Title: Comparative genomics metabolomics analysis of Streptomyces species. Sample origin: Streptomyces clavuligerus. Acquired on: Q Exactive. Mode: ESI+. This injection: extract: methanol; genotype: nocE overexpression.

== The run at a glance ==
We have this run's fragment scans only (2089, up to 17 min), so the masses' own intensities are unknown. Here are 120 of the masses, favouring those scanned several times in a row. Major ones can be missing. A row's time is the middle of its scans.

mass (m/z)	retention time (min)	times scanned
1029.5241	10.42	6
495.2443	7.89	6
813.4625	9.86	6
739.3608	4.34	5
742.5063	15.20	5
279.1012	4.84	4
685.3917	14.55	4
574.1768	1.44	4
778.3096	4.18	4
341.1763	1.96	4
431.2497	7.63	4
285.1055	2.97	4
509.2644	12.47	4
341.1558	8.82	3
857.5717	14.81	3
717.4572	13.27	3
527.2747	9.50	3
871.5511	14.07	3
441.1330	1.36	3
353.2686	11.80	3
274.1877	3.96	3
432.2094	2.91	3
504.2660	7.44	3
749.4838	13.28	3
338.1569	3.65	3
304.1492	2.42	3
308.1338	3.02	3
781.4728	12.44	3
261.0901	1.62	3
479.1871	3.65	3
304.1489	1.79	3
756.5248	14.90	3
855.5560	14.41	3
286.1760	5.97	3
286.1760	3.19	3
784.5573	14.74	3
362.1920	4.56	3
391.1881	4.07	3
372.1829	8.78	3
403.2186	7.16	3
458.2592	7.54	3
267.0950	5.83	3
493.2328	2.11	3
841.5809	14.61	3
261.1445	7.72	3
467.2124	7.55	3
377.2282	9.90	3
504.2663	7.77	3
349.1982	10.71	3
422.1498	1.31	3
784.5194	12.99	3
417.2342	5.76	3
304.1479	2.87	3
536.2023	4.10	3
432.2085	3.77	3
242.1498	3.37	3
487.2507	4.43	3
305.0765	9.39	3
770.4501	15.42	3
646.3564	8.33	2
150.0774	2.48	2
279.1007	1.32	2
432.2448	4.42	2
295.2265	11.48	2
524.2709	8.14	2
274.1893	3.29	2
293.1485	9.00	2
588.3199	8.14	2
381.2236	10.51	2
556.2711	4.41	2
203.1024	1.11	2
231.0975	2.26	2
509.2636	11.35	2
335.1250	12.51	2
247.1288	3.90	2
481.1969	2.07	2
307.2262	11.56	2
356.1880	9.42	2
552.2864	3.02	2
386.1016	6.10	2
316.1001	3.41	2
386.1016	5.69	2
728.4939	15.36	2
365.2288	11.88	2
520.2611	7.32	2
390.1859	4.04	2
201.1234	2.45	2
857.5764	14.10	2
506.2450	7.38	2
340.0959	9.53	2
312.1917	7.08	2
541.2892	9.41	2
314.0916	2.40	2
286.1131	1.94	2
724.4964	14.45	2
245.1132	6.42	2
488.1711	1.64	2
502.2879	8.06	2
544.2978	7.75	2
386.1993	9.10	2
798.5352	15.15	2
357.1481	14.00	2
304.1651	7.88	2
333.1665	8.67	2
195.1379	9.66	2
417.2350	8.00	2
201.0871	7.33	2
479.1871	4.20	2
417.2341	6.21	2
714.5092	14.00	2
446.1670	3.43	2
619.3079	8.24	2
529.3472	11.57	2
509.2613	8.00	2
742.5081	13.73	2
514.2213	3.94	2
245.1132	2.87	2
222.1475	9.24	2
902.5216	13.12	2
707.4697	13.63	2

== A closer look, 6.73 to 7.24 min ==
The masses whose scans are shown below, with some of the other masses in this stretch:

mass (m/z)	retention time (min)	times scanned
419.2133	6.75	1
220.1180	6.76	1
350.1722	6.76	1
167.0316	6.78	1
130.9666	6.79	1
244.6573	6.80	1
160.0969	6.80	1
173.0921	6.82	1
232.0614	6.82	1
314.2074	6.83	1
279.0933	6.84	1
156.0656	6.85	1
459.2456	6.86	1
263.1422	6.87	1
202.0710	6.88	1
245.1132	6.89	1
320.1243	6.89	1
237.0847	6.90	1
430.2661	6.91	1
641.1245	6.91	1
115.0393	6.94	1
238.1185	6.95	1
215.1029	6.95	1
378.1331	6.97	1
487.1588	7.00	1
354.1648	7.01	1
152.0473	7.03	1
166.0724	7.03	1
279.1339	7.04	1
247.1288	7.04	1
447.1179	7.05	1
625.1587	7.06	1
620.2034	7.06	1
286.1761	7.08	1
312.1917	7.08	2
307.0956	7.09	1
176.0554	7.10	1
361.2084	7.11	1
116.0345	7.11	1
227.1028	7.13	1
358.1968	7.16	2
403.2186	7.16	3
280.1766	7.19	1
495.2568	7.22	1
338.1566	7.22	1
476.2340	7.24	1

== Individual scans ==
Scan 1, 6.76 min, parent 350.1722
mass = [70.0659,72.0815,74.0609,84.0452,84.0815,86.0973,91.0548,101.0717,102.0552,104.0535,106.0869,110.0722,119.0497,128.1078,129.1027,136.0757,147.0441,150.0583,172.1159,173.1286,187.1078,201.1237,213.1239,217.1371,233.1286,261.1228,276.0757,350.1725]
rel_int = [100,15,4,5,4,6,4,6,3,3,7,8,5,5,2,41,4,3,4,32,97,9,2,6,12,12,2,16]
Tentatively Tyr-Pro-Ala, CC(NC(=O)C1CCCN1C(=O)C(N)Cc1ccc(O)cc1)C(=O)O or a related isomer (C17H23N3O5, [M+H]+). Confidence 0.62.
Peak assignments:
- 70.0659 = C4H8N+
- 72.0815 = C4H10N+
- 74.0609 = C3H8NO+
- 84.0452 = C4H6NO+
- 84.0815 = C5H10N+
- 86.0973 = C5H12N+
- 91.0548 = C7H7+
- 101.0717 = C4H9N2O+
- 106.0869 = C4H12NO2+
- 110.0722 = C5H8N3+
- 119.0497 = C8H7O+
- 128.1078 = C7H14NO+
- 136.0757 = C8H10NO+
- 173.1286 = C8H17N2O2+
- 187.1078 = C8H15N2O3+
- 201.1237 = C9H17N2O3+
- 233.1286 = C13H17N2O2+
- 350.1725 = precursor

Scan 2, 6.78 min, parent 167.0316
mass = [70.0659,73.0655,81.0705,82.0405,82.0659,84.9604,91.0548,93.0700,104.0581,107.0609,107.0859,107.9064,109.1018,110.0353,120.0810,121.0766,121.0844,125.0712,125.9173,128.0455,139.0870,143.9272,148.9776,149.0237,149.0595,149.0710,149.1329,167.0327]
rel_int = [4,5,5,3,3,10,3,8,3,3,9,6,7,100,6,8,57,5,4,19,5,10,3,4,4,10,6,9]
Tentative composition C6H8NaO4+. Another ion of the same compound would help confirm this.

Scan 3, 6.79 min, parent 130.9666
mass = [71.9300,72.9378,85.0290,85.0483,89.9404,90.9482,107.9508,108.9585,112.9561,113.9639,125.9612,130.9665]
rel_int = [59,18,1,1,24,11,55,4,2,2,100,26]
Likely inorganic or metal-containing ion. Confidence 0.80.

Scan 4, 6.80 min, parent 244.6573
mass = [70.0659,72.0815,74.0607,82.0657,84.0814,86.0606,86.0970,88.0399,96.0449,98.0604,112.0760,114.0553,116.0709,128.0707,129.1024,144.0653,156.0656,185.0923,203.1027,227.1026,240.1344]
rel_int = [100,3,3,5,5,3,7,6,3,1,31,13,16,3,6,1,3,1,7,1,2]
Unassigned.

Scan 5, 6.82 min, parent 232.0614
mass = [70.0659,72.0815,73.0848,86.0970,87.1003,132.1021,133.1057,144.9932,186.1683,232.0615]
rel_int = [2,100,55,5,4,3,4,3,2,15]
Likely 3[N-Morpholino]propane sulfonic acid, O=S(=O)(O)CCCN1CCOCC1 (C7H15NO4S, [M+Na]+). A better scan would help confirm this. Confidence 0.81.
Structure candidates for C7H15NO4S [M+Na]+, most likely first:
- 0.81 3[N-Morpholino]propane sulfonic acid, O=S(=O)(O)CCCN1CCOCC1
- 0.19 other
Peak assignments:
- 72.0815 = C4H10N+
- 86.0970 = C5H12N+
- 232.0615 = precursor

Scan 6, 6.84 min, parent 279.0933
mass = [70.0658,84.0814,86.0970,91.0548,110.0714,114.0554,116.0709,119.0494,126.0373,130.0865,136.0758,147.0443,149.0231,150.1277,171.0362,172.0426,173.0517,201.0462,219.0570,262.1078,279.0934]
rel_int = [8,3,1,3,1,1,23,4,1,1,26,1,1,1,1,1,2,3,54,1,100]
Fragments with one fitting formula: 136.0758 C8H10NO+, 70.0658 C4H8N+. Often a marker: 136.0758 (tyrosine immonium), 70.0658 (proline immonium); isomers are possible.

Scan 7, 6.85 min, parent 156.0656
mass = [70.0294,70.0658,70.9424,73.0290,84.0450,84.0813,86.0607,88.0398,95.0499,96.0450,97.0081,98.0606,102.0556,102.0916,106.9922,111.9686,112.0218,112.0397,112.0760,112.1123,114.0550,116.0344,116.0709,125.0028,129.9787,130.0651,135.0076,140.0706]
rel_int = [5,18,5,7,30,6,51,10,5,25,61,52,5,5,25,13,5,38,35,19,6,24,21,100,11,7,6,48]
The ion is C7H10NO3+. Confidence 0.99.
Peak assignments:
- 70.0294 = C3H4NO+
- 70.0658 = C4H8N+
- 73.0290 = C3H5O2+
- 84.0450 = C4H6NO+
- 84.0813 = C5H10N+
- 86.0607 = C4H8NO+
- 88.0398 = C3H6NO2+
- 95.0499 = C6H7O+
- 96.0450 = C5H6NO+
- 98.0606 = C5H8NO+
- 102.0556 = C4H8NO2+
- 112.0397 = C5H6NO2+
- 112.0760 = C6H10NO+
- 114.0550 = C5H8NO2+
- 116.0344 = C4H6NO3+

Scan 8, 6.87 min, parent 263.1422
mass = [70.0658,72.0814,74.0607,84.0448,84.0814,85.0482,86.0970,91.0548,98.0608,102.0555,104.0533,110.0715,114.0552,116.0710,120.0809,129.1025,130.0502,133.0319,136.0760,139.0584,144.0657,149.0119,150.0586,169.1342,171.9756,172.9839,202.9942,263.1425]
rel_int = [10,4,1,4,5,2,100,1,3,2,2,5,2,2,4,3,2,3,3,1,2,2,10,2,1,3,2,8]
[M+H]+ of C11H22N2O3S; probably Leu-met, CSCCC(NC(=O)C(N)CC(C)C)C(=O)O or a near isomer. Confidence 0.71. Likely class: Carboxylic acids and derivatives. A better scan would help confirm this.
Structure candidates for C11H22N2O3S [M+H]+, most likely first:
- 0.35 Leu-met, CSCCC(NC(=O)C(N)CC(C)C)C(=O)O
- 0.06 H-Ile-Met-OH, CCC(C)C(N)C(=O)NC(CCSC)C(=O)O
- 0.59 other
Peak assignments:
- 70.0658 = C4H8N+
- 72.0814 = C4H10N+
- 84.0448 = C4H6NO+
- 84.0814 = C5H10N+
- 86.0970 = C5H12N+
- 150.0586 = C5H12NO2S+
- 263.1425 = precursor

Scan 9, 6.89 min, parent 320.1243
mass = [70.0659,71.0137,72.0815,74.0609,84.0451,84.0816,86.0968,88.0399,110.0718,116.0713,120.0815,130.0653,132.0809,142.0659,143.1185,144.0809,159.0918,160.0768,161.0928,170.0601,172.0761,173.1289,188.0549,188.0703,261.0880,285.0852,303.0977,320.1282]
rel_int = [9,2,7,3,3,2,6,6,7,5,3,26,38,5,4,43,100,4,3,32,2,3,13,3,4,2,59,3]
[M+H]+ of C15H17N3O5; probably Tryptophyl-Aspartate, NC(Cc1c[nH]c2ccccc12)C(=O)NC(CC(=O)O)C(=O)O or a near isomer. Confidence 0.70. Likely class: Carboxylic acids and derivatives.
Peak assignments:
- 70.0659 = C4H8N+
- 72.0815 = C4H10N+
- 86.0968 = C5H12N+
- 88.0399 = C3H6NO2+
- 110.0718 = C5H8N3+
- 116.0713 = C5H10NO2+
- 130.0653 = C9H8N+
- 132.0809 = C9H10N+
- 142.0659 = C10H8N+
- 144.0809 = C10H10N+
- 159.0918 = C10H11N2+
- 160.0768 = C10H10NO+
- 170.0601 = C11H8NO+
- 188.0549 = C7H10NO5+
- 261.0880 = C13H13N2O4+
- 303.0977 = C15H15N2O5+
- 320.1282 = precursor

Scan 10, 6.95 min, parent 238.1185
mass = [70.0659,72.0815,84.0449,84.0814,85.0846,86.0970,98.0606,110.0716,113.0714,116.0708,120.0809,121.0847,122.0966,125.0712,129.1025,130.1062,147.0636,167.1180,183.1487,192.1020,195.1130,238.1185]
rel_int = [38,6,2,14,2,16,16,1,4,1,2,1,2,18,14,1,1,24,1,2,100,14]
The ion is C11H16N3O3+. Confidence 0.91.
Peak assignments:
- 70.0659 = C4H8N+
- 72.0815 = C4H10N+
- 84.0814 = C5H10N+
- 86.0970 = C5H12N+
- 98.0606 = C5H8NO+
- 125.0712 = C6H9N2O+
- 129.1025 = C6H13N2O+
- 167.1180 = C9H15N2O+
- 195.1130 = C10H15N2O2+
- 238.1185 = precursor

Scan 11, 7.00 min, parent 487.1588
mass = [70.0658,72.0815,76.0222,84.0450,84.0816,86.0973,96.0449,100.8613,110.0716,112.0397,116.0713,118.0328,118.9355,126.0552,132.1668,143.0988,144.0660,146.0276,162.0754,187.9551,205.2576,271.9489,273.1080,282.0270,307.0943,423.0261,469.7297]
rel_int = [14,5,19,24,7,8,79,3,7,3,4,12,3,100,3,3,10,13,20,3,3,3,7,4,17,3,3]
Tentatively Mycothiol, CC(=O)NC(CS)C(=O)NC1C(OC2C(O)C(O)C(O)C(O)C2O)OC(CO)C(O)C1O or a related isomer (C17H30N2O12S, [M+H]+). Confidence 0.52. Likely class: Organooxygen compounds.
Structure candidates for C17H30N2O12S [M+H]+, most likely first:
- 0.29 Mycothiol, CC(=O)NC(CS)C(=O)NC1C(OC2C(O)C(O)C(O)C(O)C2O)OC(CO)C(O)C1O
- 0.71 other
Peak assignments:
- 70.0658 = C4H8N+
- 72.0815 = C4H10N+
- 76.0222 = C2H6NS+
- 84.0450 = C4H6NO+
- 84.0816 = C5H10N+
- 86.0973 = C5H12N+
- 96.0449 = C5H6NO+
- 118.0328 = C4H8NOS+
- 126.0552 = C6H8NO2+
- 144.0660 = C6H10NO3+
- 146.0276 = C5H8NO2S+
- 162.0754 = C6H12NO4+
- 273.1080 = C11H17N2O6+

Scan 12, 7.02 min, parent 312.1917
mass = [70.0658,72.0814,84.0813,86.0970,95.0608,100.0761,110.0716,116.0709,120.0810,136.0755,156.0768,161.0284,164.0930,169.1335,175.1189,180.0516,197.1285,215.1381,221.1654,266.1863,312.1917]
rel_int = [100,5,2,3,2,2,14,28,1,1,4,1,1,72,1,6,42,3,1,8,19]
Tentatively Pro-Val-Pro, CC(C)C(NC(=O)C1CCCN1)C(=O)N1CCCC1C(=O)O or a related isomer (C15H25N3O4, [M+H]+). Confidence 0.62. Likely class: Carboxylic acids and derivatives.
Peak assignments:
- 70.0658 = C4H8N+
- 72.0814 = C4H10N+
- 110.0716 = C5H8N3+
- 116.0709 = C5H10NO2+
- 169.1335 = C9H17N2O+
- 197.1285 = C10H17N2O2+
- 266.1863 = C14H24N3O2+
- 312.1917 = precursor

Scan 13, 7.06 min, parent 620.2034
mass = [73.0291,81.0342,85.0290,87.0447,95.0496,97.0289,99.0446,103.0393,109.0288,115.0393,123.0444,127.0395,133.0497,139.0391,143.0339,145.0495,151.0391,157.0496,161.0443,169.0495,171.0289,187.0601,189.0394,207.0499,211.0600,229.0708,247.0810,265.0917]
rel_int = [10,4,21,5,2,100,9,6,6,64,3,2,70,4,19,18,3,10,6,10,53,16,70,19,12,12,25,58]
Tentatively Ribocitrin, O=C(O)CCC(CC(=O)O)(OC1OC(CO)C(OC2OC(CO)C(O)C2OC2OC(CO)C(O)C2O)C1O)C(=O)O or a related isomer (C22H34O19, [M+NH4]+). Confidence 0.52. Likely class: Organooxygen compounds.
Structure candidates for C22H34O19 [M+NH4]+, most likely first:
- 0.28 Ribocitrin, O=C(O)CCC(CC(=O)O)(OC1OC(CO)C(OC2OC(CO)C(O)C2OC2OC(CO)C(O)C2O)C1O)C(=O)O
- 0.11 O=C(O)CCC(CC(=O)O)(OC1OC(CO)C(OC2OC(CO)C(O)C2O)C1OC1OC(CO)C(O)C1O)C(=O)O
- 0.61 other
Peak assignments:
- 73.0291 = C3H5O2+
- 85.0290 = C4H5O2+
- 87.0447 = C4H7O2+
- 97.0289 = C5H5O2+
- 99.0446 = C5H7O2+
- 103.0393 = C4H7O3+
- 109.0288 = C6H5O2+
- 115.0393 = C5H7O3+
- 133.0497 = C5H9O4+
- 139.0391 = C7H7O3+
- 143.0339 = C6H7O4+
- 145.0495 = C6H9O4+
- 157.0496 = C7H9O4+
- 161.0443 = C6H9O5+
- 169.0495 = C8H9O4+
- 171.0289 = C7H7O5+
- 187.0601 = C8H11O5+
- 189.0394 = C7H9O6+
- 207.0499 = C7H11O7+
- 211.0600 = C10H11O5+
- 229.0708 = C10H13O6+
- 247.0810 = C10H15O7+
- 265.0917 = C10H17O8+

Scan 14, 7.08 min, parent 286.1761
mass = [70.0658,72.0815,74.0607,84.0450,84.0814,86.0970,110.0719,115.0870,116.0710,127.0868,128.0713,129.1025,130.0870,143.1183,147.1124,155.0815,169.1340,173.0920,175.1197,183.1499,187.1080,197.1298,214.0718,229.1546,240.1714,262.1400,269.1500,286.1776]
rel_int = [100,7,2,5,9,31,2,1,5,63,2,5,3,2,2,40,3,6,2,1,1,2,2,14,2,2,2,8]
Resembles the [M+H]+ spectrum of diprotin A (CCC(C)C(N)C(=O)N1CCCC1C(=O)NC(C(=O)O)C(C)CC, m/z 342.2387); the precursor differs by -C4H8. 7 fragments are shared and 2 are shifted. So [M+H]+ of C13H23N3O4. The link is tentative.
Peak assignments:
- 70.0658 = C4H8N+
- 72.0815 = C4H10N+
- 84.0450 = C4H6NO+
- 84.0814 = C5H10N+
- 86.0970 = C5H12N+
- 116.0710 = C5H10NO2+
- 127.0868 = C6H11N2O+
- 129.1025 = C6H13N2O+
- 155.0815 = C7H11N2O2+
- 173.0920 = C7H13N2O3+
- 183.1499 = C10H19N2O+
- 229.1546 = C11H21N2O3+
- 286.1776 = precursor

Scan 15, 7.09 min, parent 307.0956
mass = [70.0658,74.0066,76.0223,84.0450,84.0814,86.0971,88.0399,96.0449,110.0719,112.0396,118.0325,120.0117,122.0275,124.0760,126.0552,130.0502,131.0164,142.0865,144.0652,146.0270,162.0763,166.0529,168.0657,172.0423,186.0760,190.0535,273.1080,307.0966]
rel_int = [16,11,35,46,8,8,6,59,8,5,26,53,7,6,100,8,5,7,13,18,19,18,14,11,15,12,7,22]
Tentative composition C11H19N2O6S+. Confidence 0.76.
Peak assignments:
- 70.0658 = C4H8N+
- 74.0066 = C2H4NS+
- 76.0223 = C2H6NS+
- 84.0450 = C4H6NO+
- 84.0814 = C5H10N+
- 86.0971 = C5H12N+
- 88.0399 = C3H6NO2+
- 96.0449 = C5H6NO+
- 112.0396 = C5H6NO2+
- 118.0325 = C4H8NOS+
- 120.0117 = C3H6NO2S+
- 122.0275 = C3H8NO2S+
- 124.0760 = C7H10NO+
- 126.0552 = C6H8NO2+
- 130.0502 = C5H8NO3+
- 131.0164 = C5H7O2S+
- 142.0865 = C7H12NO2+
- 144.0652 = C6H10NO3+
- 146.0270 = C5H8NO2S+
- 162.0763 = C6H12NO4+
- 168.0657 = C8H10NO3+
- 172.0423 = C7H10NO2S+
- 186.0760 = C8H12NO4+
- 190.0535 = C7H12NO3S+
- 273.1080 = C11H17N2O6+
- 307.0966 = precursor

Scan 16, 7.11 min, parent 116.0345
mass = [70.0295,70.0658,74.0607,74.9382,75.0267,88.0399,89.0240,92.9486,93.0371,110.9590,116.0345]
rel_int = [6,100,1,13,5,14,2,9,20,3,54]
The ion is C4H6NO3+. Possibly formed in the source. Much of the strong signal is not assigned to this ion.

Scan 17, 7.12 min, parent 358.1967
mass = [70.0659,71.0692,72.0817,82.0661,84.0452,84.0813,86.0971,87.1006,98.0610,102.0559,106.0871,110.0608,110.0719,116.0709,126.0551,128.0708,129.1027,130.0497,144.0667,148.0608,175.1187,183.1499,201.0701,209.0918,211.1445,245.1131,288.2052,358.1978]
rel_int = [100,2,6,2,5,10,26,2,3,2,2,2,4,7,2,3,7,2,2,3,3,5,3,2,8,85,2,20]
Tentatively Ile-Pro-Glu, CCC(C)C(N)C(=O)N1CCCC1C(=O)NC(CCC(=O)O)C(=O)O or a related isomer (C16H27N3O6, [M+H]+). Confidence 0.53.
Structure candidates for C16H27N3O6 [M+H]+, most likely first:
- 0.13 Ile-Pro-Glu, CCC(C)C(N)C(=O)N1CCCC1C(=O)NC(CCC(=O)O)C(=O)O
- 0.10 Leu-Pro-Glu, CC(C)CC(N)C(=O)N1CCCC1C(=O)NC(CCC(=O)O)C(=O)O
- 0.77 other
Peak assignments:
- 70.0659 = C4H8N+
- 72.0817 = C4H10N+
- 84.0452 = C4H6NO+
- 84.0813 = C5H10N+
- 86.0971 = C5H12N+
- 116.0709 = C5H10NO2+
- 129.1027 = C6H13N2O+
- 183.1499 = C10H19N2O+
- 211.1445 = C11H19N2O2+
- 245.1131 = C10H17N2O5+
- 358.1978 = precursor

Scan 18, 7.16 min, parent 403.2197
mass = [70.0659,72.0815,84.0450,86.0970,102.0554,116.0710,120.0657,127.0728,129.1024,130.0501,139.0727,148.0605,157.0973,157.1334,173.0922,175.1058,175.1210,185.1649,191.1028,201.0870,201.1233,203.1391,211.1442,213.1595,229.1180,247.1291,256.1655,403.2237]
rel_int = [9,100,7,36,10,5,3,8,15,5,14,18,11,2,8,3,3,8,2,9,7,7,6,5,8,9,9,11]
Tentative composition C17H31N4O7+. Confidence 0.53.
Peak assignments:
- 70.0659 = C4H8N+
- 72.0815 = C4H10N+
- 84.0450 = C4H6NO+
- 86.0970 = C5H12N+
- 102.0554 = C4H8NO2+
- 116.0710 = C5H10NO2+
- 129.1024 = C6H13N2O+
- 130.0501 = C5H8NO3+
- 148.0605 = C5H10NO4+
- 157.0973 = C7H13N2O2+
- 173.0922 = C7H13N2O3+
- 185.1649 = C10H21N2O+
- 201.0870 = C8H13N2O4+
- 201.1233 = C9H17N2O3+
- 203.1391 = C9H19N2O3+
- 211.1442 = C11H19N2O2+
- 213.1595 = C11H21N2O2+
- 229.1180 = C10H17N2O4+
- 247.1291 = C10H19N2O5+
- 256.1655 = C12H22N3O3+
- 403.2237 = precursor

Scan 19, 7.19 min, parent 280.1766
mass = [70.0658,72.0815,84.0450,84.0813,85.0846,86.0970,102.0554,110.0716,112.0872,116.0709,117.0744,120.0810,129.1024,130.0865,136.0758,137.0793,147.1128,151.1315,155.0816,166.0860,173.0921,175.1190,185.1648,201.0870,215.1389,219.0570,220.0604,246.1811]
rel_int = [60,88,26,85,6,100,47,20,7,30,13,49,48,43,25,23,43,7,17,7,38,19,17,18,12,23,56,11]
Fragments with one fitting formula: 155.0816 C7H11N2O2+, 147.1128 C6H15N2O2+, 130.0865 C6H12NO2+, 129.1024 C6H13N2O+, 116.0709 C5H10NO2+, 112.0872 C5H10N3+, 110.0716 C5H8N3+, 102.0554 C4H8NO2+, 86.0970 C5H12N+, 84.0813 C5H10N+, 72.0815 C4H10N+, 70.0658 C4H8N+. Often a marker: 110.0716 (histidine immonium), 86.0970 (leucine or isoleucine immonium), 84.0813 (lysine or pipecolate immonium); isomers are possible. Formula candidates: C13H22N5O2+, score 0.34.

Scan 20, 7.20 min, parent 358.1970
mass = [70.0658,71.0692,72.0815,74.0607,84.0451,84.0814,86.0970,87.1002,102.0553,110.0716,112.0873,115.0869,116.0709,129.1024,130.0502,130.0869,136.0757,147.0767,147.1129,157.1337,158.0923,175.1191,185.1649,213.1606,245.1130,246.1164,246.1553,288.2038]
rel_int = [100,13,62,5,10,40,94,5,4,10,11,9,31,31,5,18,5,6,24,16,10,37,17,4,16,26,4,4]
Ion C16H28N3O6+, likely [M+H]+ of C16H27N3O6; structure open. Confidence 0.92.
Peak assignments:
- 70.0658 = C4H8N+
- 72.0815 = C4H10N+
- 74.0607 = C3H8NO+
- 84.0451 = C4H6NO+
- 84.0814 = C5H10N+
- 86.0970 = C5H12N+
- 102.0553 = C4H8NO2+
- 110.0716 = C5H8N3+
- 112.0873 = C5H10N3+
- 115.0869 = C5H11N2O+
- 116.0709 = C5H10NO2+
- 129.1024 = C6H13N2O+
- 130.0502 = C5H8NO3+
- 130.0869 = C6H12NO2+
- 136.0757 = C8H10NO+
- 147.0767 = C5H11N2O3+
- 147.1129 = C6H15N2O2+
- 157.1337 = C8H17N2O+
- 158.0923 = C6H12N3O2+
- 185.1649 = C10H21N2O+
- 245.1130 = C10H17N2O5+

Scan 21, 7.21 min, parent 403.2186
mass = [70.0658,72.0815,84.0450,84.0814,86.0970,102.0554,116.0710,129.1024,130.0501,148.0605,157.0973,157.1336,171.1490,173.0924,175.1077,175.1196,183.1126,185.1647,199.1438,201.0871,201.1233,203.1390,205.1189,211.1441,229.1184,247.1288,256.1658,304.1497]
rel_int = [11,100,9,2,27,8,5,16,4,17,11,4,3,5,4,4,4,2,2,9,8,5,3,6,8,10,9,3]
Tentative composition C17H31N4O7+. Confidence 0.53.
Peak assignments:
- 70.0658 = C4H8N+
- 72.0815 = C4H10N+
- 84.0450 = C4H6NO+
- 86.0970 = C5H12N+
- 102.0554 = C4H8NO2+
- 116.0710 = C5H10NO2+
- 129.1024 = C6H13N2O+
- 130.0501 = C5H8NO3+
- 148.0605 = C5H10NO4+
- 157.0973 = C7H13N2O2+
- 157.1336 = C8H17N2O+
- 173.0924 = C7H13N2O3+
- 175.1077 = C7H15N2O3+
- 175.1196 = C6H15N4O2+
- 183.1126 = C9H15N2O2+
- 201.0871 = C8H13N2O4+
- 201.1233 = C9H17N2O3+
- 203.1390 = C9H19N2O3+
- 211.1441 = C11H19N2O2+
- 229.1184 = C10H17N2O4+
- 247.1288 = C10H19N2O5+
- 256.1658 = C12H22N3O3+

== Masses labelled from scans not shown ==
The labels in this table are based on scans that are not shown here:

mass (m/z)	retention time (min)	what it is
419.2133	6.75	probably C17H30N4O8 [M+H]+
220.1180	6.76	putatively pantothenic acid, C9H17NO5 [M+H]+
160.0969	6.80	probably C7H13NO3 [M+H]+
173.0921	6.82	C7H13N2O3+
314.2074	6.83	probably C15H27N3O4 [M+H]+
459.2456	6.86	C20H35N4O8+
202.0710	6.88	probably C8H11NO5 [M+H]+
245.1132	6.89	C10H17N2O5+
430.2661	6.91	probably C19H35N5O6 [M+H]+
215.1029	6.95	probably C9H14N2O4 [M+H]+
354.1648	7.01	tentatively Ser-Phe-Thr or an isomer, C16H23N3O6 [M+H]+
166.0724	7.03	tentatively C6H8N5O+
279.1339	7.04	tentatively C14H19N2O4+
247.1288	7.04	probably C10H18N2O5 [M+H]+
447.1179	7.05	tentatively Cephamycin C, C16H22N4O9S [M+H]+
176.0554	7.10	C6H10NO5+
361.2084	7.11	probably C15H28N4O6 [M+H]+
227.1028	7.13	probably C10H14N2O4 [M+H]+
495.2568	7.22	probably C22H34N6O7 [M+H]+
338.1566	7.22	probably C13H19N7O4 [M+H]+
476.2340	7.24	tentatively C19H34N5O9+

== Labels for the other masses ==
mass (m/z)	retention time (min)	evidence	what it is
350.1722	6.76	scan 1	tentatively Tyr-Pro-Ala or an isomer, C17H23N3O5 [M+H]+
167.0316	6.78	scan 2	tentatively C6H8NaO4+
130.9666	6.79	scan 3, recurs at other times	probably an inorganic or metal-containing ion (perhaps background, or a peak's tail)
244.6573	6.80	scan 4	unassigned
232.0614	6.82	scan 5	likely 3[N-Morpholino]propane sulfonic acid, C7H15NO4S [M+Na]+, usually a lab contaminant
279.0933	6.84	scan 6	unassigned
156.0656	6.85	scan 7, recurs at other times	C7H10NO3+ (perhaps background, or a peak's tail)
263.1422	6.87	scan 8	likely Leu-met or an isomer, C11H22N2O3S [M+H]+
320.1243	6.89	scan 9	likely Tryptophyl-Aspartate or an isomer, C15H17N3O5 [M+H]+
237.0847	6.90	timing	probably [M+Na]+ of the molecule that gives 215.1029 (C9H14N2O4)
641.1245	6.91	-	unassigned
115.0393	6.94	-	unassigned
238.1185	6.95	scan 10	C11H16N3O3+
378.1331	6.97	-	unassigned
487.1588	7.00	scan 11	tentatively Mycothiol or an isomer, C17H30N2O12S [M+H]+
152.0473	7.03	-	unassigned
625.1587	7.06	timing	probably [M+Na]+ of the molecule that gives 620.2034 (tentatively Ribocitrin or an isomer)
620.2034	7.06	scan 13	tentatively Ribocitrin or an isomer, C22H34O19 [M+NH4]+
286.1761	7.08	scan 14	probably C13H23N3O4 [M+H]+
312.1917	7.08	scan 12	tentatively Pro-Val-Pro or an isomer, C15H25N3O4 [M+H]+
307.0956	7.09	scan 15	tentatively C11H19N2O6S+
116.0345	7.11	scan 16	probably C4H6NO3+ (the spectrum may be mixed)
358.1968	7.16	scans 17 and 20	tentatively Ile-Pro-Glu or an isomer, C16H27N3O6 [M+H]+
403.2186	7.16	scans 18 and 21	tentatively C17H31N4O7+
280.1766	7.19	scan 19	unassigned

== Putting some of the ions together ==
- At 6.95 min, 2 masses probably come from one molecule, C9H14N2O4: 215.1029 [M+H]+ and 237.0847 [M+Na]+.
- At 7.06 min, 2 masses probably come from one molecule, tentatively Ribocitrin or an isomer (C22H34O19): 620.2034 [M+NH4]+ and 625.1587 [M+Na]+.